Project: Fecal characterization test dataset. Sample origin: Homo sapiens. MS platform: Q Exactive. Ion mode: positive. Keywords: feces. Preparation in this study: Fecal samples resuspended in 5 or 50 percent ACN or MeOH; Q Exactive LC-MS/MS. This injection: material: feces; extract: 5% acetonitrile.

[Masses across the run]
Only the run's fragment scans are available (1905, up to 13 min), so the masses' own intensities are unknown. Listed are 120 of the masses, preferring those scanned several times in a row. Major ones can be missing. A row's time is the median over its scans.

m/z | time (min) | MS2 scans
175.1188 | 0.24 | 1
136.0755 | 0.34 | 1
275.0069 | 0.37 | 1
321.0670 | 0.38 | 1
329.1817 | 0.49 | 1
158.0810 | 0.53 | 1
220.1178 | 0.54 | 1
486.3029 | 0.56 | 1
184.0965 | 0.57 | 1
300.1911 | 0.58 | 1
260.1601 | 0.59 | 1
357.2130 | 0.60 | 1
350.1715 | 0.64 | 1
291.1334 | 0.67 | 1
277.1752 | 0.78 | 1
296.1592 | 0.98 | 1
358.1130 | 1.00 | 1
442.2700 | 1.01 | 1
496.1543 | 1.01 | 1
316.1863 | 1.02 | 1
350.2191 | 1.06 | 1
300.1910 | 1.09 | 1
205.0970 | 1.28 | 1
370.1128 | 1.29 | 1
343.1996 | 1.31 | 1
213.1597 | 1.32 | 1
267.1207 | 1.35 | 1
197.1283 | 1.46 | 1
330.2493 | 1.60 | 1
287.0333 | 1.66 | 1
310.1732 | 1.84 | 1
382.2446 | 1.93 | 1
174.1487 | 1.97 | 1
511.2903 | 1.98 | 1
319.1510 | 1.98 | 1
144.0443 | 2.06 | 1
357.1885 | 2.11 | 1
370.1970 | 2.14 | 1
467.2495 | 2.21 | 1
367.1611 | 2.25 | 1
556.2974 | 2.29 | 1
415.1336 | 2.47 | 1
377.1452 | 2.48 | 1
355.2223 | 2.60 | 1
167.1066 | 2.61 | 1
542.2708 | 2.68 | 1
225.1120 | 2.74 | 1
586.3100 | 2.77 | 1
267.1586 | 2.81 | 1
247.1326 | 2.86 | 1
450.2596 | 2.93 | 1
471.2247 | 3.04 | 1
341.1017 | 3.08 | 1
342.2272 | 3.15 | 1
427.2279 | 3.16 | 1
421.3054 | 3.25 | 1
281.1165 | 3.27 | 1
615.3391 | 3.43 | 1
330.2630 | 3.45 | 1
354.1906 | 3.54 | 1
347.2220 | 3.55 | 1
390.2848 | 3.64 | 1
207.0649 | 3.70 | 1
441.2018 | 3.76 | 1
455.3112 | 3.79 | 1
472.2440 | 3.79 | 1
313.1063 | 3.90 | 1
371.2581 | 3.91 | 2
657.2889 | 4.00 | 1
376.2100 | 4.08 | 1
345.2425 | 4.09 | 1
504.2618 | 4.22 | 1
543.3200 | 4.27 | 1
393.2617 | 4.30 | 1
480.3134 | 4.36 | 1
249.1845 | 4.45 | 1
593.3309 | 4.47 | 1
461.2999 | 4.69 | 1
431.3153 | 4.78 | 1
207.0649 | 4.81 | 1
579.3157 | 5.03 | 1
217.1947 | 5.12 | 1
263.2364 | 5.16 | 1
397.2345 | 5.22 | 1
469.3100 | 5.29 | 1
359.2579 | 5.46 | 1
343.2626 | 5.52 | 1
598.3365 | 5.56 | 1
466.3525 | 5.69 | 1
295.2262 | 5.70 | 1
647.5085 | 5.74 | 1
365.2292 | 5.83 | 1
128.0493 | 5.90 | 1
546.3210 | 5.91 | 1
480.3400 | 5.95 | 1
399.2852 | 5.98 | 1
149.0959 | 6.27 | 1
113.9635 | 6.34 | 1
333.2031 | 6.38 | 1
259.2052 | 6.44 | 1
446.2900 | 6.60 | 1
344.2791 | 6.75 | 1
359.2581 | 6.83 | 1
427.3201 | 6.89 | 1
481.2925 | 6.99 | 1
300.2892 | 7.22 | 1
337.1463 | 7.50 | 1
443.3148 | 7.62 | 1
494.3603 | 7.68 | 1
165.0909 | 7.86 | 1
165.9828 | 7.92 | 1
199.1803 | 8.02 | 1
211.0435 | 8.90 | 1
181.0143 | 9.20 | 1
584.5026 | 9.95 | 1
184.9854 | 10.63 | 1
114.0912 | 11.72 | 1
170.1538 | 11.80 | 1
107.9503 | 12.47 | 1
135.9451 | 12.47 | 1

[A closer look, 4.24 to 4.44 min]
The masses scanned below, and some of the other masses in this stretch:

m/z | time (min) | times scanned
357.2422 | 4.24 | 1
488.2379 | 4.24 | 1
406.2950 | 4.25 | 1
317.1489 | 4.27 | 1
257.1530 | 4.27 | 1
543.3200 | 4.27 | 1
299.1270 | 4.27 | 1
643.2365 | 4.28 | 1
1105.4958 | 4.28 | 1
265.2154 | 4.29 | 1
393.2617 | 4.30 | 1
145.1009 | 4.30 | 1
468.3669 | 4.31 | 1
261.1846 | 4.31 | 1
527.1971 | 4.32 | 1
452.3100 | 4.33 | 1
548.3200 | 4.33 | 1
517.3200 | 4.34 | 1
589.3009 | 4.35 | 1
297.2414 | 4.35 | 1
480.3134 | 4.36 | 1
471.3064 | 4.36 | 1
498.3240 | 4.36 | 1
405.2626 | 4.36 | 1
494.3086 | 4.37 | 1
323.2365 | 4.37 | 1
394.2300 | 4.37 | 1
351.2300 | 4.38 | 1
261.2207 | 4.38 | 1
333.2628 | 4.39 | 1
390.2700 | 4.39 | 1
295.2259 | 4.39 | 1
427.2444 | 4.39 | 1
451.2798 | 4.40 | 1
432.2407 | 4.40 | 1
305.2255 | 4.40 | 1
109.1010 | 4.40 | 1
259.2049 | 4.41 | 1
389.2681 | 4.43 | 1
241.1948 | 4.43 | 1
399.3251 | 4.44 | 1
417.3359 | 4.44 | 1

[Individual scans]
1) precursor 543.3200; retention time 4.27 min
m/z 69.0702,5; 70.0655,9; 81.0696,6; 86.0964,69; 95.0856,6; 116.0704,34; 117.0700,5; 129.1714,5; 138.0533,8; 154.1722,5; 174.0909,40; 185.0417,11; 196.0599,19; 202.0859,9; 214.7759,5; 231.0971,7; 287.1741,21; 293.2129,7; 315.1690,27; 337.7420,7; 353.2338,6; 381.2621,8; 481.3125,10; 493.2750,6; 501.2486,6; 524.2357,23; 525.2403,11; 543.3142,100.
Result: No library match. Formula: undetermined. Fragments with one fitting formula: 117.0700 C9H9+, 116.0704 C5H10NO2+, 95.0856 C7H11+, 86.0964 C5H12N+, 81.0696 C6H9+, 70.0655 C4H8N+, 69.0702 C5H9+.

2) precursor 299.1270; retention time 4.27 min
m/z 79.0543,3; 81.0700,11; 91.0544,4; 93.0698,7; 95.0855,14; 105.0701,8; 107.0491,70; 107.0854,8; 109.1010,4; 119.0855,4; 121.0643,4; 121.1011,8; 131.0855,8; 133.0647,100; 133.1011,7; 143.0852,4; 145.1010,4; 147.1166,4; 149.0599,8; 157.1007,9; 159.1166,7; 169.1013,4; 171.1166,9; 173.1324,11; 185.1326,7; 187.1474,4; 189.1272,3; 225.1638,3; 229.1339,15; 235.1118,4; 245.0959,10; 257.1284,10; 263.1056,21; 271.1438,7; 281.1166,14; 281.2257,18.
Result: C18H18O4, [M+H]+: Enterolactone or an isomer (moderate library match). O=C1OCC(Cc2cccc(O)c2)C1Cc1cccc(O)c1.
Peak formulas, by exact mass: m/z 281.1166 C18H17O3+ (loss of H2O); m/z 263.1056 C18H15O2+ (loss of 2 H2O); m/z 245.0959 C18H13O+ (loss of 3 H2O); m/z 235.1118 C17H15O+ (loss of CH2O2 + H2O); m/z 149.0599 C9H9O2+ (loss of C9H10O2); m/z 133.0647 C9H9O+ (loss of C9H10O3); m/z 121.0643 C8H9O+ (loss of C10H10O3); m/z 107.0491 C7H7O+ (loss of C11H12O3); m/z 105.0701 C8H9+ (loss of C10H10O4); m/z 79.0543 C6H7+

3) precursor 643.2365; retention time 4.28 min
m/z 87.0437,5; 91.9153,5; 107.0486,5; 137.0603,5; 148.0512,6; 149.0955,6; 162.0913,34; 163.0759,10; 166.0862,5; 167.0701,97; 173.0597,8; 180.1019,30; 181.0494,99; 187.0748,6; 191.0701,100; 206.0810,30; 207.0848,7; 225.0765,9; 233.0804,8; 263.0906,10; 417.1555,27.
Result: Likely formula C33H38O13 ([M+H]+, ion C33H39O13+). Confidence 0.89.
Peak formulas, by exact mass: m/z 417.1555 C22H25O8+; m/z 263.0906 C14H15O5+; m/z 233.0804 C13H13O4+; m/z 225.0765 C11H13O5+; m/z 191.0701 C11H11O3+; m/z 187.0748 C12H11O2+; m/z 181.0494 C9H9O4+; m/z 173.0597 C11H9O2+; m/z 167.0701 C9H11O3+; m/z 163.0759 C10H11O2+; m/z 149.0955 C10H13O+; m/z 137.0603 C8H9O2+; m/z 107.0486 C7H7O+; m/z 87.0437 C4H7O2+

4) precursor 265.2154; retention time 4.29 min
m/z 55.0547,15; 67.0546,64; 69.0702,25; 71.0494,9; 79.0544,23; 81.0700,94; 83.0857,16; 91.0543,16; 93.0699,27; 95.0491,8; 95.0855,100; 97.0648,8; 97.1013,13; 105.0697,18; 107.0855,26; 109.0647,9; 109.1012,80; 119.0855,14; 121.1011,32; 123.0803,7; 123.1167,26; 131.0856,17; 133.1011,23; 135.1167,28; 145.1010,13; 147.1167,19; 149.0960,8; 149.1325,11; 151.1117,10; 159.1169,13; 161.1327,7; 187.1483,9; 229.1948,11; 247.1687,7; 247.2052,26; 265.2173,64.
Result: The ion is C17H29O2+. Confidence 1.00.
Peak formulas, by exact mass: m/z 265.2173 C17H29O2+ precursor; m/z 247.2052 C17H27O+ (loss of H2O); m/z 229.1948 C17H25+ (loss of 2 H2O); m/z 187.1483 C14H19+; m/z 161.1327 C12H17+ (loss of C5H12O2); m/z 151.1117 C10H15O+ (loss of C7H14O); m/z 149.1325 C11H17+ (loss of C6H12O2); m/z 149.0960 C10H13O+ (loss of C7H16O); m/z 147.1167 C11H15+ (loss of C6H14O2); m/z 145.1010 C11H13+; m/z 135.1167 C10H15+ (loss of C7H14O2); m/z 133.1011 C10H13+ (loss of C7H16O2); m/z 131.0856 C10H11+; m/z 123.1167 C9H15+ (loss of C8H14O2); m/z 123.0803 C8H11O+ (loss of C9H18O); m/z 121.1011 C9H13+ (loss of C8H16O2); m/z 119.0855 C9H11+ (loss of C8H18O2); m/z 109.1012 C8H13+ (loss of C9H16O2); m/z 109.0647 C7H9O+ (loss of C10H20O); m/z 107.0855 C8H11+ (loss of C9H18O2); m/z 105.0697 C8H9+ (loss of C9H20O2); m/z 97.1013 C7H13+ (loss of C10H16O2); m/z 97.0648 C6H9O+ (loss of C11H20O); m/z 95.0855 C7H11+ (loss of C10H18O2); m/z 95.0491 C6H7O+ (loss of C11H22O); m/z 93.0699 C7H9+ (loss of C10H20O2); m/z 91.0543 C7H7+ (loss of C10H22O2); m/z 83.0857 C6H11+ (loss of C11H18O2); m/z 81.0700 C6H9+ (loss of C11H20O2); m/z 79.0544 C6H7+ (loss of C11H22O2); m/z 71.0494 C4H7O+ (loss of C13H22O); m/z 69.0702 C5H9+ (loss of C12H20O2); m/z 67.0546 C5H7+ (loss of C12H22O2); m/z 55.0547 C4H7+

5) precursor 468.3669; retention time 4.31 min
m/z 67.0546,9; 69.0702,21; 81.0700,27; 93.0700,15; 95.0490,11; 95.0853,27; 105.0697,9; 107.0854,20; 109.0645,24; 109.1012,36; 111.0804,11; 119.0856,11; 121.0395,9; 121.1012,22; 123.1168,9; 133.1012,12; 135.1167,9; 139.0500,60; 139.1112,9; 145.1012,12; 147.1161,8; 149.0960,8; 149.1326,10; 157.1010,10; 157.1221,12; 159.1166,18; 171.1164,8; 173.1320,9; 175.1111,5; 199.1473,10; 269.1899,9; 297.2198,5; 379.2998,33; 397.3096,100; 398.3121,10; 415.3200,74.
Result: Likely formula C27H46O5 ([M+NH4]+, ion C27H50NO5+). Confidence 0.93. Likely class: Steroids and steroid derivatives.
Peak formulas, by exact mass: m/z 415.3200 C27H43O3+ (loss of 2 H2O + NH3); m/z 397.3096 C27H41O2+; m/z 379.2998 C27H39O+; m/z 199.1473 C15H19+; m/z 175.1111 C12H15O+; m/z 173.1320 C13H17+; m/z 171.1164 C13H15+; m/z 159.1166 C12H15+; m/z 157.1221 C9H17O2+; m/z 157.1010 C12H13+; m/z 149.1326 C11H17+; m/z 149.0960 C10H13O+; m/z 147.1161 C11H15+; m/z 145.1012 C11H13+; m/z 139.1112 C9H15O+; m/z 135.1167 C10H15+; m/z 133.1012 C10H13+; m/z 123.1168 C9H15+; m/z 121.1012 C9H13+; m/z 119.0856 C9H11+; m/z 111.0804 C7H11O+; m/z 109.1012 C8H13+; m/z 109.0645 C7H9O+; m/z 107.0854 C8H11+; m/z 105.0697 C8H9+; m/z 95.0853 C7H11+; m/z 95.0490 C6H7O+; m/z 93.0700 C7H9+; m/z 81.0700 C6H9+; m/z 69.0702 C5H9+; m/z 67.0546 C5H7+

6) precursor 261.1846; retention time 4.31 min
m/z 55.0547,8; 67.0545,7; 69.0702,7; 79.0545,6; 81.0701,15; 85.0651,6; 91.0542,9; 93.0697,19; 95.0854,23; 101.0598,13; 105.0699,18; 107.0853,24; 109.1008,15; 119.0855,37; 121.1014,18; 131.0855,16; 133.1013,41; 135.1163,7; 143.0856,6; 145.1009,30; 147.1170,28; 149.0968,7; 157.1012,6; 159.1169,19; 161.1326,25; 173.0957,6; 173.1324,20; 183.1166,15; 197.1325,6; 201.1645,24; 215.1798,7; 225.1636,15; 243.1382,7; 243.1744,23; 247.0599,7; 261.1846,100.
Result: The ion is C17H25O2+. Confidence 1.00.
Peak formulas, by exact mass: m/z 261.1846 C17H25O2+ precursor; m/z 243.1744 C17H23O+ (loss of H2O); m/z 225.1636 C17H21+ (loss of 2 H2O); m/z 215.1798 C16H23+ (loss of CH2O2); m/z 201.1645 C15H21+ (loss of C2H4O2); m/z 197.1325 C15H17+; m/z 183.1166 C14H15+; m/z 173.1324 C13H17+ (loss of C4H8O2); m/z 173.0957 C12H13O+ (loss of C5H12O); m/z 161.1326 C12H17+ (loss of C5H8O2); m/z 159.1169 C12H15+ (loss of C5H10O2); m/z 157.1012 C12H13+ (loss of C5H12O2); m/z 149.0968 C10H13O+ (loss of C7H12O); m/z 147.1170 C11H15+ (loss of C6H10O2); m/z 145.1009 C11H13+ (loss of C6H12O2); m/z 143.0856 C11H11+ (loss of C6H14O2); m/z 135.1163 C10H15+ (loss of C7H10O2); m/z 133.1013 C10H13+ (loss of C7H12O2); m/z 131.0855 C10H11+ (loss of C7H14O2); m/z 121.1014 C9H13+ (loss of C8H12O2); m/z 119.0855 C9H11+ (loss of C8H14O2); m/z 109.1008 C8H13+ (loss of C9H12O2); m/z 107.0853 C8H11+ (loss of C9H14O2); m/z 105.0699 C8H9+ (loss of C9H16O2); m/z 101.0598 C5H9O2+ (loss of C12H16); m/z 95.0854 C7H11+ (loss of C10H14O2); m/z 93.0697 C7H9+ (loss of C10H16O2); m/z 91.0542 C7H7+ (loss of C10H18O2); m/z 85.0651 C5H9O+ (loss of C12H16O); m/z 81.0701 C6H9+ (loss of C11H16O2); m/z 79.0545 C6H7+ (loss of C11H18O2); m/z 69.0702 C5H9+ (loss of C12H16O2); m/z 67.0545 C5H7+ (loss of C12H18O2); m/z 55.0547 C4H7+

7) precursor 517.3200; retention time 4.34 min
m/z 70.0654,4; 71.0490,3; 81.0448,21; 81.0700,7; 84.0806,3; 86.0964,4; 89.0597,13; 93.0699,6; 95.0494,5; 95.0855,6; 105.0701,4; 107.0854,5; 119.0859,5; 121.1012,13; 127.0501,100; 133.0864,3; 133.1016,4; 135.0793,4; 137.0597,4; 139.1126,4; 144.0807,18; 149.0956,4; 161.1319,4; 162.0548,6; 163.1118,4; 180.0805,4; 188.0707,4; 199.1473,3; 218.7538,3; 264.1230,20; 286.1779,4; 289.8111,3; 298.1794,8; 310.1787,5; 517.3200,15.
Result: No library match. Formula: undetermined. Fragments with one fitting formula: 144.0807 C10H10N+, 127.0501 C5H7N2O2+, 121.1012 C9H13+, 107.0854 C8H11+, 95.0855 C7H11+, 93.0699 C7H9+, 89.0597 C4H9O2+, 81.0700 C6H9+, 81.0448 C4H5N2+.

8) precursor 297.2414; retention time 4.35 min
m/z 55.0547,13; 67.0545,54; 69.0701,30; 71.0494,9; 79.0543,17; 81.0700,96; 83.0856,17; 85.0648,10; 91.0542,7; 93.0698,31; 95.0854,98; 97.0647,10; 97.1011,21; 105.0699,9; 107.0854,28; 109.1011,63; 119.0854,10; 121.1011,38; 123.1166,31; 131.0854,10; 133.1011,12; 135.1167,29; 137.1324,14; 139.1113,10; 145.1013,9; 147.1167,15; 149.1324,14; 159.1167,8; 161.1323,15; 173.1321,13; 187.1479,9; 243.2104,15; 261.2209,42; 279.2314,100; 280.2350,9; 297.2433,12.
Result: The ion is C18H33O3+. Confidence 1.00.
Peak formulas, by exact mass: m/z 297.2433 C18H33O3+ precursor; m/z 279.2314 C18H31O2+ (loss of H2O); m/z 261.2209 C18H29O+ (loss of 2 H2O); m/z 243.2104 C18H27+ (loss of 3 H2O); m/z 161.1323 C12H17+; m/z 159.1167 C12H15+; m/z 149.1324 C11H17+ (loss of C7H16O3); m/z 147.1167 C11H15+; m/z 145.1013 C11H13+; m/z 139.1113 C9H15O+ (loss of C9H18O2); m/z 137.1324 C10H17+ (loss of C8H16O3); m/z 135.1167 C10H15+ (loss of C8H18O3); m/z 133.1011 C10H13+; m/z 131.0854 C10H11+; m/z 123.1166 C9H15+ (loss of C9H18O3); m/z 121.1011 C9H13+ (loss of C9H20O3); m/z 119.0854 C9H11+; m/z 109.1011 C8H13+ (loss of C10H20O3); m/z 107.0854 C8H11+ (loss of C10H22O3); m/z 105.0699 C8H9+; m/z 97.1011 C7H13+; m/z 97.0647 C6H9O+; m/z 95.0854 C7H11+; m/z 93.0698 C7H9+; m/z 91.0542 C7H7+; m/z 85.0648 C5H9O+; m/z 83.0856 C6H11+; m/z 81.0700 C6H9+; m/z 79.0543 C6H7+; m/z 71.0494 C4H7O+; m/z 69.0701 C5H9+; m/z 67.0545 C5H7+; m/z 55.0547 C4H7+

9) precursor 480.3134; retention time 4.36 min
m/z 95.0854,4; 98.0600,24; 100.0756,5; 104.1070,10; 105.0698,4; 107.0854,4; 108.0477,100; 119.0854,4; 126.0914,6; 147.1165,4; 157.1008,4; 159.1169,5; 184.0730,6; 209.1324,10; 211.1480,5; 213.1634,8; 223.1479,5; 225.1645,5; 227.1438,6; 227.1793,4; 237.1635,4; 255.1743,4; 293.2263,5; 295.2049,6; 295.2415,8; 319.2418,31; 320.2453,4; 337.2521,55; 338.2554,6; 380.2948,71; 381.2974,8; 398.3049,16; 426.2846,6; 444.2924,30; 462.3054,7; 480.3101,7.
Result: Best ion formula, uncertain: C27H46NO4S+. Confidence 0.69. Likely class: Steroids and steroid derivatives.
Peak formulas, by exact mass: m/z 480.3101 C27H46NO4S+ precursor; m/z 444.2924 C27H42NO2S+ (loss of 2 H2O); m/z 398.3049 C26H40NO2+; m/z 380.2948 C26H38NO+; m/z 337.2521 C24H33O+; m/z 319.2418 C24H31+; m/z 295.2415 C22H31+; m/z 255.1743 C18H23O+; m/z 237.1635 C18H21+; m/z 227.1793 C17H23+; m/z 227.1438 C16H19O+; m/z 225.1645 C17H21+; m/z 223.1479 C17H19+; m/z 213.1634 C16H21+; m/z 211.1480 C16H19+; m/z 209.1324 C16H17+; m/z 159.1169 C12H15+; m/z 147.1165 C11H15+; m/z 126.0914 C7H12NO+; m/z 108.0477 C3H10NOS+; m/z 104.1070 C5H14NO+; m/z 100.0756 C5H10NO+; m/z 98.0600 C5H8NO+
Chance of each structure: 0.11 CC(CCC(=O)NCCS(C)=O)C1CCC2C3C=CC4CC(O)CCC4(C)C3CC(O)C12C as [M+H]+ (in silico); 0.05 CC(CCC(=O)NCCS(C)=O)C1CCC2C3C(O)CC4CC(O)CCC4(C)C3CC(O)C12C as [M+H-H2O]+; 0.04 CC(CCC(=O)NCCS(C)=O)C1CCC2C3C(O)CC4CC(=O)CCC4(C)C3CCC12C as [M+H]+ (in silico); 0.80 not listed

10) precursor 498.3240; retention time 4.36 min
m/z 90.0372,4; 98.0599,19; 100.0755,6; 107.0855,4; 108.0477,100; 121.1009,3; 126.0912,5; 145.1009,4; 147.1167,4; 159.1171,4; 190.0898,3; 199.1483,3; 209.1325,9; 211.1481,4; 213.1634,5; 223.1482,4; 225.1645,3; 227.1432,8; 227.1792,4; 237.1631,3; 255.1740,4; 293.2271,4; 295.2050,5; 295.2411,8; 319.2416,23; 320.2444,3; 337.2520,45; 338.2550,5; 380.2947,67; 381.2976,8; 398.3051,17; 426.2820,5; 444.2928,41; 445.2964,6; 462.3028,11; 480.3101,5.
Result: [M+H]+ of C27H47NO5S; best candidate, uncertain: CC(CCC(=O)NCCS(C)=O)C1CCC2C3C(O)CC4CC(O)CCC4(C)C3CC(O)C12C. Confidence 0.57. Likely class: Steroids and steroid derivatives.
Peak formulas, by exact mass: m/z 462.3028 C27H44NO3S+ (loss of 2 H2O); m/z 444.2928 C27H42NO2S+ (loss of 3 H2O); m/z 426.2820 C27H40NOS+; m/z 398.3051 C26H40NO2+; m/z 380.2947 C26H38NO+; m/z 337.2520 C24H33O+; m/z 319.2416 C24H31+; m/z 227.1792 C17H23+; m/z 227.1432 C16H19O+; m/z 213.1634 C16H21+; m/z 211.1481 C16H19+; m/z 209.1325 C16H17+; m/z 126.0912 C7H12NO+; m/z 108.0477 C3H10NOS+; m/z 100.0755 C5H10NO+; m/z 98.0599 C5H8NO+; m/z 90.0372 C3H8NS+
Chance of each structure for C27H47NO5S [M+H]+: 0.57 CC(CCC(=O)NCCS(C)=O)C1CCC2C3C(O)CC4CC(O)CCC4(C)C3CC(O)C12C; 0.43 not listed

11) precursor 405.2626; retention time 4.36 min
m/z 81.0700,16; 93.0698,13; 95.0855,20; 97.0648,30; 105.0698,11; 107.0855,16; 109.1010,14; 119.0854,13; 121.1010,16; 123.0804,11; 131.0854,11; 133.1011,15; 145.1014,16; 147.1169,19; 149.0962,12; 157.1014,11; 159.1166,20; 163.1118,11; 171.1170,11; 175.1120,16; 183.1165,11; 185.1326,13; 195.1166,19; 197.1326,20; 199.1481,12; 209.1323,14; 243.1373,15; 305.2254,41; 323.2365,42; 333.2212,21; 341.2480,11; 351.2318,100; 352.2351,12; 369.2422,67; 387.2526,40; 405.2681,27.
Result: C24H36O5, [M+H]+: 3a-7,12-diketo-cholanic-acid or an isomer (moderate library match). CC(CCC(=O)O)C1CCC2C3C(=O)CC4CC(O)CCC4(C)C3CC(=O)C12C.
Peak formulas, by exact mass: m/z 405.2681 C24H37O5+ precursor; m/z 387.2526 C24H35O4+ (loss of H2O); m/z 369.2422 C24H33O3+ (loss of 2 H2O); m/z 351.2318 C24H31O2+ (loss of 3 H2O); m/z 341.2480 C23H33O2+ (loss of CH2O2 + H2O); m/z 333.2212 C24H29O+; m/z 323.2365 C23H31O+; m/z 305.2254 C23H29+; m/z 243.1373 C16H19O2+ (loss of C8H18O3); m/z 209.1323 C16H17+; m/z 199.1481 C15H19+; m/z 197.1326 C15H17+; m/z 195.1166 C15H15+; m/z 185.1326 C14H17+; m/z 183.1165 C14H15+; m/z 171.1170 C13H15+; m/z 163.1118 C11H15O+; m/z 159.1166 C12H15+; m/z 157.1014 C12H13+; m/z 149.0962 C10H13O+; m/z 147.1169 C11H15+; m/z 145.1014 C11H13+; m/z 133.1011 C10H13+; m/z 131.0854 C10H11+; m/z 121.1010 C9H13+; m/z 119.0854 C9H11+; m/z 109.1010 C8H13+; m/z 107.0855 C8H11+; m/z 105.0698 C8H9+; m/z 95.0855 C7H11+; m/z 93.0698 C7H9+

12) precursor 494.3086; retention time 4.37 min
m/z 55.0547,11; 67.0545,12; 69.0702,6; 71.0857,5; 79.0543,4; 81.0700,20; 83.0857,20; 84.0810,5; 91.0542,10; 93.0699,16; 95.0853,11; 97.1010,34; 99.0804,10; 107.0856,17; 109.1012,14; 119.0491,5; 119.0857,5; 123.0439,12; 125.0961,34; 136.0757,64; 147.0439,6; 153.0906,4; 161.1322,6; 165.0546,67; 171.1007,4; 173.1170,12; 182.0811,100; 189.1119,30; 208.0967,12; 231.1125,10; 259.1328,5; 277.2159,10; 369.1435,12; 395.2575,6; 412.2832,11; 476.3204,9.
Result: Likely formula C27H43NO7 ([M+H]+, ion C27H44NO7+). Confidence 0.95. Likely class: Carboxylic acids and derivatives.
Peak formulas, by exact mass: m/z 412.2832 C26H38NO3+; m/z 395.2575 C26H35O3+; m/z 277.2159 C18H29O2+; m/z 259.1328 C16H19O3+; m/z 208.0967 C11H14NO3+; m/z 189.1119 C9H17O4+; m/z 182.0811 C9H12NO3+; m/z 173.1170 C9H17O3+; m/z 171.1007 C9H15O3+; m/z 165.0546 C9H9O3+; m/z 161.1322 C12H17+; m/z 153.0906 C9H13O2+; m/z 147.0439 C9H7O2+; m/z 136.0757 C8H10NO+; m/z 125.0961 C8H13O+; m/z 123.0439 C7H7O2+; m/z 119.0857 C9H11+; m/z 119.0491 C8H7O+; m/z 109.1012 C8H13+; m/z 107.0856 C8H11+; m/z 99.0804 C6H11O+; m/z 97.1010 C7H13+; m/z 95.0853 C7H11+; m/z 93.0699 C7H9+; m/z 91.0542 C7H7+; m/z 84.0810 C5H10N+; m/z 83.0857 C6H11+; m/z 81.0700 C6H9+; m/z 79.0543 C6H7+; m/z 71.0857 C5H11+; m/z 69.0702 C5H9+; m/z 67.0545 C5H7+; m/z 55.0547 C4H7+

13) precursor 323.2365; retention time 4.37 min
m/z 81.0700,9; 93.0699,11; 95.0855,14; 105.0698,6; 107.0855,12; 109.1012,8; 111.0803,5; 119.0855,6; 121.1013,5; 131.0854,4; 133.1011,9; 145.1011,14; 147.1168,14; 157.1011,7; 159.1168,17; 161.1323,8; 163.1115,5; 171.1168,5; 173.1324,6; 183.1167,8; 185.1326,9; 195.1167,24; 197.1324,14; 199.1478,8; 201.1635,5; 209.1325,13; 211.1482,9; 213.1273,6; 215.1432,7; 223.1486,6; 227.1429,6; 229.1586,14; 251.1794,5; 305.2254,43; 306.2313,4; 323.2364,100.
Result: The ion is C23H31O+. Confidence 0.98.
Peak formulas, by exact mass: m/z 323.2364 C23H31O+ precursor; m/z 305.2254 C23H29+ (loss of H2O); m/z 251.1794 C19H23+ (loss of C4H8O); m/z 229.1586 C16H21O+ (loss of C7H10); m/z 227.1429 C16H19O+ (loss of C7H12); m/z 223.1486 C17H19+ (loss of C6H12O); m/z 215.1432 C15H19O+ (loss of C8H12); m/z 213.1273 C15H17O+ (loss of C8H14); m/z 211.1482 C16H19+ (loss of C7H12O); m/z 209.1325 C16H17+ (loss of C7H14O); m/z 201.1635 C15H21+ (loss of C8H10O); m/z 199.1478 C15H19+ (loss of C8H12O); m/z 197.1324 C15H17+ (loss of C8H14O); m/z 195.1167 C15H15+ (loss of C8H16O); m/z 185.1326 C14H17+ (loss of C9H14O); m/z 183.1167 C14H15+ (loss of C9H16O); m/z 173.1324 C13H17+ (loss of C10H14O); m/z 171.1168 C13H15+ (loss of C10H16O); m/z 163.1115 C11H15O+ (loss of C12H16); m/z 161.1323 C12H17+ (loss of C11H14O); m/z 159.1168 C12H15+ (loss of C11H16O); m/z 157.1011 C12H13+ (loss of C11H18O); m/z 147.1168 C11H15+ (loss of C12H16O); m/z 145.1011 C11H13+ (loss of C12H18O); m/z 133.1011 C10H13+ (loss of C13H18O); m/z 131.0854 C10H11+ (loss of C13H20O); m/z 121.1013 C9H13+; m/z 119.0855 C9H11+; m/z 111.0803 C7H11O+; m/z 109.1012 C8H13+; m/z 107.0855 C8H11+; m/z 105.0698 C8H9+; m/z 95.0855 C7H11+; m/z 93.0699 C7H9+; m/z 81.0700 C6H9+

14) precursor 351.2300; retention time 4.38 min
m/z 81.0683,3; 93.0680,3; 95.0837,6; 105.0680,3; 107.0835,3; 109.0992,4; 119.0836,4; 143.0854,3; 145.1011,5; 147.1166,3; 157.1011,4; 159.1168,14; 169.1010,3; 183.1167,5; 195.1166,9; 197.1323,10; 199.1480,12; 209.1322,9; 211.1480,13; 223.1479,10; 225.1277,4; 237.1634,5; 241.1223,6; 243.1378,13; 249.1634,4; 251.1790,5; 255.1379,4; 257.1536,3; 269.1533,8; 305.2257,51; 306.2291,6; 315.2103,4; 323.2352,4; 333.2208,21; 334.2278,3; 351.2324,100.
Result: The ion is C24H31O2+. Confidence 1.00. Likely class: Steroids and steroid derivatives. May be an in-source fragment.
Peak formulas, by exact mass: m/z 351.2324 C24H31O2+ precursor; m/z 333.2208 C24H29O+ (loss of H2O); m/z 315.2103 C24H27+ (loss of 2 H2O); m/z 305.2257 C23H29+ (loss of CH2O2); m/z 269.1533 C18H21O2+ (loss of C6H10); m/z 257.1536 C17H21O2+ (loss of C7H10); m/z 255.1379 C17H19O2+ (loss of C7H12); m/z 251.1790 C19H23+ (loss of C5H8O2); m/z 249.1634 C19H21+ (loss of C5H10O2); m/z 243.1378 C16H19O2+ (loss of C8H12); m/z 241.1223 C16H17O2+ (loss of C8H14); m/z 237.1634 C18H21+ (loss of C6H10O2); m/z 225.1277 C16H17O+ (loss of C8H14O); m/z 223.1479 C17H19+ (loss of C7H12O2); m/z 211.1480 C16H19+ (loss of C8H12O2); m/z 209.1322 C16H17+ (loss of C8H14O2); m/z 199.1480 C15H19+ (loss of C9H12O2); m/z 197.1323 C15H17+ (loss of C9H14O2); m/z 195.1166 C15H15+ (loss of C9H16O2); m/z 183.1167 C14H15+ (loss of C10H16O2); m/z 169.1010 C13H13+ (loss of C11H18O2); m/z 159.1168 C12H15+ (loss of C12H16O2); m/z 157.1011 C12H13+ (loss of C12H18O2); m/z 147.1166 C11H15+; m/z 145.1011 C11H13+; m/z 143.0854 C11H11+

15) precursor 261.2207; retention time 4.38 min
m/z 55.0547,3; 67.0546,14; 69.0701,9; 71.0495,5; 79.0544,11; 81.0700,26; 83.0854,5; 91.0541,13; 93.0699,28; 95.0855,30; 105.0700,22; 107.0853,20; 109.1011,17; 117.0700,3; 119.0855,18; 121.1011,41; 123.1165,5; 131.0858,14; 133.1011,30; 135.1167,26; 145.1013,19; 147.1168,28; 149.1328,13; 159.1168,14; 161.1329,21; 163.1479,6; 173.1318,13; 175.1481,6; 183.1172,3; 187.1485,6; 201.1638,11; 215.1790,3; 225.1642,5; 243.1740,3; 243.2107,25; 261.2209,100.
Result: The ion is C18H29O+. Confidence 1.00.
Peak formulas, by exact mass: m/z 261.2209 C18H29O+ precursor; m/z 243.2107 C18H27+ (loss of H2O); m/z 215.1790 C16H23+ (loss of C2H6O); m/z 201.1638 C15H21+ (loss of C3H8O); m/z 187.1485 C14H19+ (loss of C4H10O); m/z 175.1481 C13H19+ (loss of C5H10O); m/z 173.1318 C13H17+ (loss of C5H12O); m/z 163.1479 C12H19+ (loss of C6H10O); m/z 161.1329 C12H17+ (loss of C6H12O); m/z 159.1168 C12H15+ (loss of C6H14O); m/z 149.1328 C11H17+ (loss of C7H12O); m/z 147.1168 C11H15+ (loss of C7H14O); m/z 145.1013 C11H13+ (loss of C7H16O); m/z 135.1167 C10H15+ (loss of C8H14O); m/z 133.1011 C10H13+ (loss of C8H16O); m/z 131.0858 C10H11+ (loss of C8H18O); m/z 123.1165 C9H15+ (loss of C9H14O); m/z 121.1011 C9H13+ (loss of C9H16O); m/z 119.0855 C9H11+ (loss of C9H18O); m/z 117.0700 C9H9+ (loss of C9H20O); m/z 109.1011 C8H13+ (loss of C10H16O); m/z 107.0853 C8H11+ (loss of C10H18O); m/z 105.0700 C8H9+ (loss of C10H20O); m/z 95.0855 C7H11+ (loss of C11H18O); m/z 93.0699 C7H9+ (loss of C11H20O); m/z 91.0541 C7H7+ (loss of C11H22O); m/z 83.0854 C6H11+ (loss of C12H18O); m/z 81.0700 C6H9+ (loss of C12H20O); m/z 79.0544 C6H7+ (loss of C12H22O); m/z 71.0495 C4H7O+ (loss of C14H22); m/z 69.0701 C5H9+ (loss of C13H20O); m/z 67.0546 C5H7+ (loss of C13H22O); m/z 55.0547 C4H7+

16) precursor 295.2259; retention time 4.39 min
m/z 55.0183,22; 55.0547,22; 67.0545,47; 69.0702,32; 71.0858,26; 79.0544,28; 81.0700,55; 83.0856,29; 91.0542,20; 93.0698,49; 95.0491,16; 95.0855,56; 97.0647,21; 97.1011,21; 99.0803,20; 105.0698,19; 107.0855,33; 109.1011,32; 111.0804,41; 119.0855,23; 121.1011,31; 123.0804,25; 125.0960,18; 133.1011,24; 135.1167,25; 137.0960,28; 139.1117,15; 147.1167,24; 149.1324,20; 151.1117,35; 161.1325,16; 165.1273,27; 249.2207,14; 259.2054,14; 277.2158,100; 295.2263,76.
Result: The ion is C18H31O3+. Confidence 1.00.
Peak formulas, by exact mass: m/z 295.2263 C18H31O3+ precursor; m/z 277.2158 C18H29O2+ (loss of H2O); m/z 259.2054 C18H27O+ (loss of 2 H2O); m/z 249.2207 C17H29O+ (loss of CH2O2); m/z 165.1273 C11H17O+ (loss of C7H14O2); m/z 161.1325 C12H17+ (loss of C6H14O3); m/z 151.1117 C10H15O+ (loss of C8H16O2); m/z 149.1324 C11H17+ (loss of C7H14O3); m/z 147.1167 C11H15+ (loss of C7H16O3); m/z 139.1117 C9H15O+ (loss of C9H16O2); m/z 137.0960 C9H13O+ (loss of C9H18O2); m/z 135.1167 C10H15+ (loss of C8H16O3); m/z 133.1011 C10H13+ (loss of C8H18O3); m/z 125.0960 C8H13O+ (loss of C10H18O2); m/z 123.0804 C8H11O+ (loss of C10H20O2); m/z 121.1011 C9H13+ (loss of C9H18O3); m/z 119.0855 C9H11+ (loss of C9H20O3); m/z 111.0804 C7H11O+ (loss of C11H20O2); m/z 109.1011 C8H13+ (loss of C10H18O3); m/z 107.0855 C8H11+ (loss of C10H20O3); m/z 105.0698 C8H9+ (loss of C10H22O3); m/z 99.0803 C6H11O+ (loss of C12H20O2); m/z 97.1011 C7H13+ (loss of C11H18O3); m/z 97.0647 C6H9O+ (loss of C12H22O2); m/z 95.0855 C7H11+; m/z 95.0491 C6H7O+; m/z 93.0698 C7H9+; m/z 91.0542 C7H7+; m/z 83.0856 C6H11+; m/z 81.0700 C6H9+; m/z 79.0544 C6H7+; m/z 71.0858 C5H11+; m/z 69.0702 C5H9+; m/z 67.0545 C5H7+; m/z 55.0547 C4H7+; m/z 55.0183 C3H3O+

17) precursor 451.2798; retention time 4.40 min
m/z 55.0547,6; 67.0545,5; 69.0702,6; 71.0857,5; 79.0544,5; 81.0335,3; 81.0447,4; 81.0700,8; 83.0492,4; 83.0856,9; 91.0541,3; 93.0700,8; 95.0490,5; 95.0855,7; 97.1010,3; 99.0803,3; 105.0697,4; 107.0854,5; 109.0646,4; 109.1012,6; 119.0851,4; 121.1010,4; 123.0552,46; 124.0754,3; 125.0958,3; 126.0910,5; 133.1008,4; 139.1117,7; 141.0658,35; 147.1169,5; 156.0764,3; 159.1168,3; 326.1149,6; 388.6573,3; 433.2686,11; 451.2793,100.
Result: Precursor ion composition C24H39N2O6+; no structure assigned.
Peak formulas, by exact mass: m/z 451.2793 C24H39N2O6+ precursor; m/z 433.2686 C24H37N2O5+ (loss of H2O); m/z 159.1168 C12H15+; m/z 147.1169 C11H15+; m/z 141.0658 C6H9N2O2+; m/z 139.1117 C9H15O+; m/z 133.1008 C10H13+; m/z 126.0910 C7H12NO+; m/z 125.0958 C8H13O+; m/z 124.0754 C7H10NO+; m/z 123.0552 C6H7N2O+; m/z 121.1010 C9H13+; m/z 119.0851 C9H11+; m/z 109.1012 C8H13+; m/z 109.0646 C7H9O+; m/z 107.0854 C8H11+; m/z 105.0697 C8H9+; m/z 99.0803 C6H11O+; m/z 97.1010 C7H13+; m/z 95.0855 C7H11+; m/z 95.0490 C6H7O+; m/z 93.0700 C7H9+; m/z 91.0541 C7H7+; m/z 83.0856 C6H11+; m/z 83.0492 C5H7O+; m/z 81.0700 C6H9+; m/z 81.0447 C4H5N2+; m/z 81.0335 C5H5O+; m/z 79.0544 C6H7+; m/z 71.0857 C5H11+; m/z 69.0702 C5H9+; m/z 67.0545 C5H7+; m/z 55.0547 C4H7+

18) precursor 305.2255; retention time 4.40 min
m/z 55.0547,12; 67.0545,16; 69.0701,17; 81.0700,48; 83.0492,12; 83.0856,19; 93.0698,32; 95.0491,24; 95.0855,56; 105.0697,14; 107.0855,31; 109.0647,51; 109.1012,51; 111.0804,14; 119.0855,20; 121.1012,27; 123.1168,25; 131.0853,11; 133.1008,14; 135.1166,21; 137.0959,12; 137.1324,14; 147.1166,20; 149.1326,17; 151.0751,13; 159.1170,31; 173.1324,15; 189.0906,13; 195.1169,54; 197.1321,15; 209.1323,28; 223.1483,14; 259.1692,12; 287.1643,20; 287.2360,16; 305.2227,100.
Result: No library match. Tentative formulas, best first: C23H29+ 0.48. Fragments with one fitting formula: 173.1324 C13H17+, 159.1170 C12H15+, 149.1326 C11H17+, 147.1166 C11H15+, 137.1324 C10H17+, 135.1166 C10H15+, 133.1008 C10H13+, 131.0853 C10H11+, 123.1168 C9H15+, 121.1012 C9H13+, 119.0855 C9H11+, 109.1012 C8H13+, 107.0855 C8H11+, 105.0697 C8H9+, 95.0855 C7H11+, 95.0491 C6H7O+, 93.0698 C7H9+, 83.0856 C6H11+, 83.0492 C5H7O+, 81.0700 C6H9+, 69.0701 C5H9+, 67.0545 C5H7+, 55.0547 C4H7+.

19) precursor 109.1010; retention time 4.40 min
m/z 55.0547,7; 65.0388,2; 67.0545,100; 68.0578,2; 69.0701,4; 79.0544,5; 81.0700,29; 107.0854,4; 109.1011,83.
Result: The ion is C8H13+. May be an in-source fragment. Confidence 1.00.
Peak formulas, by exact mass: m/z 109.1011 C8H13+ precursor; m/z 81.0700 C6H9+ (loss of C2H4); m/z 79.0544 C6H7+ (loss of C2H6); m/z 67.0545 C5H7+ (loss of C3H6); m/z 55.0547 C4H7+ (loss of C4H6)

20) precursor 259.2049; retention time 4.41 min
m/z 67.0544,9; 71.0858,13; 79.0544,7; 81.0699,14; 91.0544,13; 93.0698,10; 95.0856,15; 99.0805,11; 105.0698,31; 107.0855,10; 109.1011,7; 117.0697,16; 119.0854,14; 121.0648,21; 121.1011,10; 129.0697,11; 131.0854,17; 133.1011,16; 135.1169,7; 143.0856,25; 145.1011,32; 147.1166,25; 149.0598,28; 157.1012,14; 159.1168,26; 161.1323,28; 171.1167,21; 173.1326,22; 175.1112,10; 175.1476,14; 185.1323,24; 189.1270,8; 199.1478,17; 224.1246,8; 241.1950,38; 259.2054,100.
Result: The ion is C18H27O+. Confidence 1.00.
Peak formulas, by exact mass: m/z 259.2054 C18H27O+ precursor; m/z 241.1950 C18H25+ (loss of H2O); m/z 199.1478 C15H19+ (loss of C3H8O); m/z 189.1270 C13H17O+ (loss of C5H10); m/z 185.1323 C14H17+ (loss of C4H10O); m/z 175.1476 C13H19+ (loss of C5H8O); m/z 175.1112 C12H15O+ (loss of C6H12); m/z 173.1326 C13H17+ (loss of C5H10O); m/z 171.1167 C13H15+ (loss of C5H12O); m/z 161.1323 C12H17+ (loss of C6H10O); m/z 159.1168 C12H15+ (loss of C6H12O); m/z 157.1012 C12H13+ (loss of C6H14O); m/z 147.1166 C11H15+ (loss of C7H12O); m/z 145.1011 C11H13+ (loss of C7H14O); m/z 143.0856 C11H11+ (loss of C7H16O); m/z 135.1169 C10H15+ (loss of C8H12O); m/z 133.1011 C10H13+ (loss of C8H14O); m/z 131.0854 C10H11+ (loss of C8H16O); m/z 129.0697 C10H9+ (loss of C8H18O); m/z 121.1011 C9H13+ (loss of C9H14O); m/z 121.0648 C8H9O+ (loss of C10H18); m/z 119.0854 C9H11+ (loss of C9H16O); m/z 117.0697 C9H9+ (loss of C9H18O); m/z 109.1011 C8H13+ (loss of C10H14O); m/z 107.0855 C8H11+ (loss of C10H16O); m/z 105.0698 C8H9+ (loss of C10H18O); m/z 99.0805 C6H11O+ (loss of C12H16); m/z 95.0856 C7H11+ (loss of C11H16O); m/z 93.0698 C7H9+ (loss of C11H18O); m/z 91.0544 C7H7+ (loss of C11H20O); m/z 81.0699 C6H9+ (loss of C12H18O); m/z 79.0544 C6H7+ (loss of C12H20O); m/z 71.0858 C5H11+ (loss of C13H16O); m/z 67.0544 C5H7+ (loss of C13H20O)

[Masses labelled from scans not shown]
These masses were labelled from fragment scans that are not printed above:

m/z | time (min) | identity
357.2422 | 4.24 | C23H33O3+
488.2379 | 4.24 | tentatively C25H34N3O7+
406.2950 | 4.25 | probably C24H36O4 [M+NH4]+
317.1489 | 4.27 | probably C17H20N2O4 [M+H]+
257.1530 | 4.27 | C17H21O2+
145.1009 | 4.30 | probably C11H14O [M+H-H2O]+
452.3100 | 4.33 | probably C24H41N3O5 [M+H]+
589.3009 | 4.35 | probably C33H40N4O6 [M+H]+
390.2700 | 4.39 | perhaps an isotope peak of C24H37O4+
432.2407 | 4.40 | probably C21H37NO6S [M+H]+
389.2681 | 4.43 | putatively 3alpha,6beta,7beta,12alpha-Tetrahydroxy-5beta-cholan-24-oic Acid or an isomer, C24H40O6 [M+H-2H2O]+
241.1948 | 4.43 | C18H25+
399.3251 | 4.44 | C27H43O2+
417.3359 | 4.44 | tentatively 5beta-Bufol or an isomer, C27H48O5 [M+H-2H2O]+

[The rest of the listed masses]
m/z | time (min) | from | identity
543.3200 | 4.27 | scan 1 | unassigned
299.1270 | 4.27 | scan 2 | tentatively Enterolactone or an isomer, C18H18O4 [M+H]+
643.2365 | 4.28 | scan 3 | probably C33H38O13 [M+H]+
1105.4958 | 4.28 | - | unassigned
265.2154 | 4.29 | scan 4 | C17H29O2+
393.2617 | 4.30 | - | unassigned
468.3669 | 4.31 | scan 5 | probably C27H46O5 [M+NH4]+
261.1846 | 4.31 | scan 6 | C17H25O2+
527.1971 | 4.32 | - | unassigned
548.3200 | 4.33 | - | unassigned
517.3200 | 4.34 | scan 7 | unassigned
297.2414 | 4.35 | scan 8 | C18H33O3+
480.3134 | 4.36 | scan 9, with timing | probably [M+H-H2O]+ of the molecule that gives 498.3240 (C27H47NO5S)
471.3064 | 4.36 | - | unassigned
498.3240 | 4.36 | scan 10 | tentatively CC(CCC(=O)NCCS(C)=O)C1CCC2C3C(O)CC4CC(O)CCC4(C)C3CC(O)C12C, C27H47NO5S [M+H]+
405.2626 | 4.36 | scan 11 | tentatively 3a-7,12-diketo-cholanic-acid or an isomer, C24H36O5 [M+H]+
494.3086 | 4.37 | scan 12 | probably C27H43NO7 [M+H]+
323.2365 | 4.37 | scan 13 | C23H31O+
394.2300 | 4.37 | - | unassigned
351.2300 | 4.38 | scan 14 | C24H31O2+
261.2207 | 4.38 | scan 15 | C18H29O+
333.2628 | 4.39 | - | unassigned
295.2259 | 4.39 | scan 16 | C18H31O3+
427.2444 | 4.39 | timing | probably [M+Na]+ of the molecule that gives 405.2626 (tentatively 3a-7,12-diketo-cholanic-acid or an isomer)
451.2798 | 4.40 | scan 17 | C24H39N2O6+
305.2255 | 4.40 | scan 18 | unassigned
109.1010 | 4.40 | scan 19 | C8H13+
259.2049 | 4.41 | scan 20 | C18H27O+

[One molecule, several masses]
- At 4.36 min, 2 masses probably come from one molecule, tentatively CC(CCC(=O)NCCS(C)=O)C1CCC2C3C(O)CC4CC(O)CCC4(C)C3CC(O)C12C (C27H47NO5S): 498.3240 [M+H]+ and 480.3134 [M+H-H2O]+.
- At 4.36 min, 2 masses probably come from one molecule, tentatively 3a-7,12-diketo-cholanic-acid or an isomer (C24H36O5): 405.2626 [M+H]+ and 427.2444 [M+Na]+.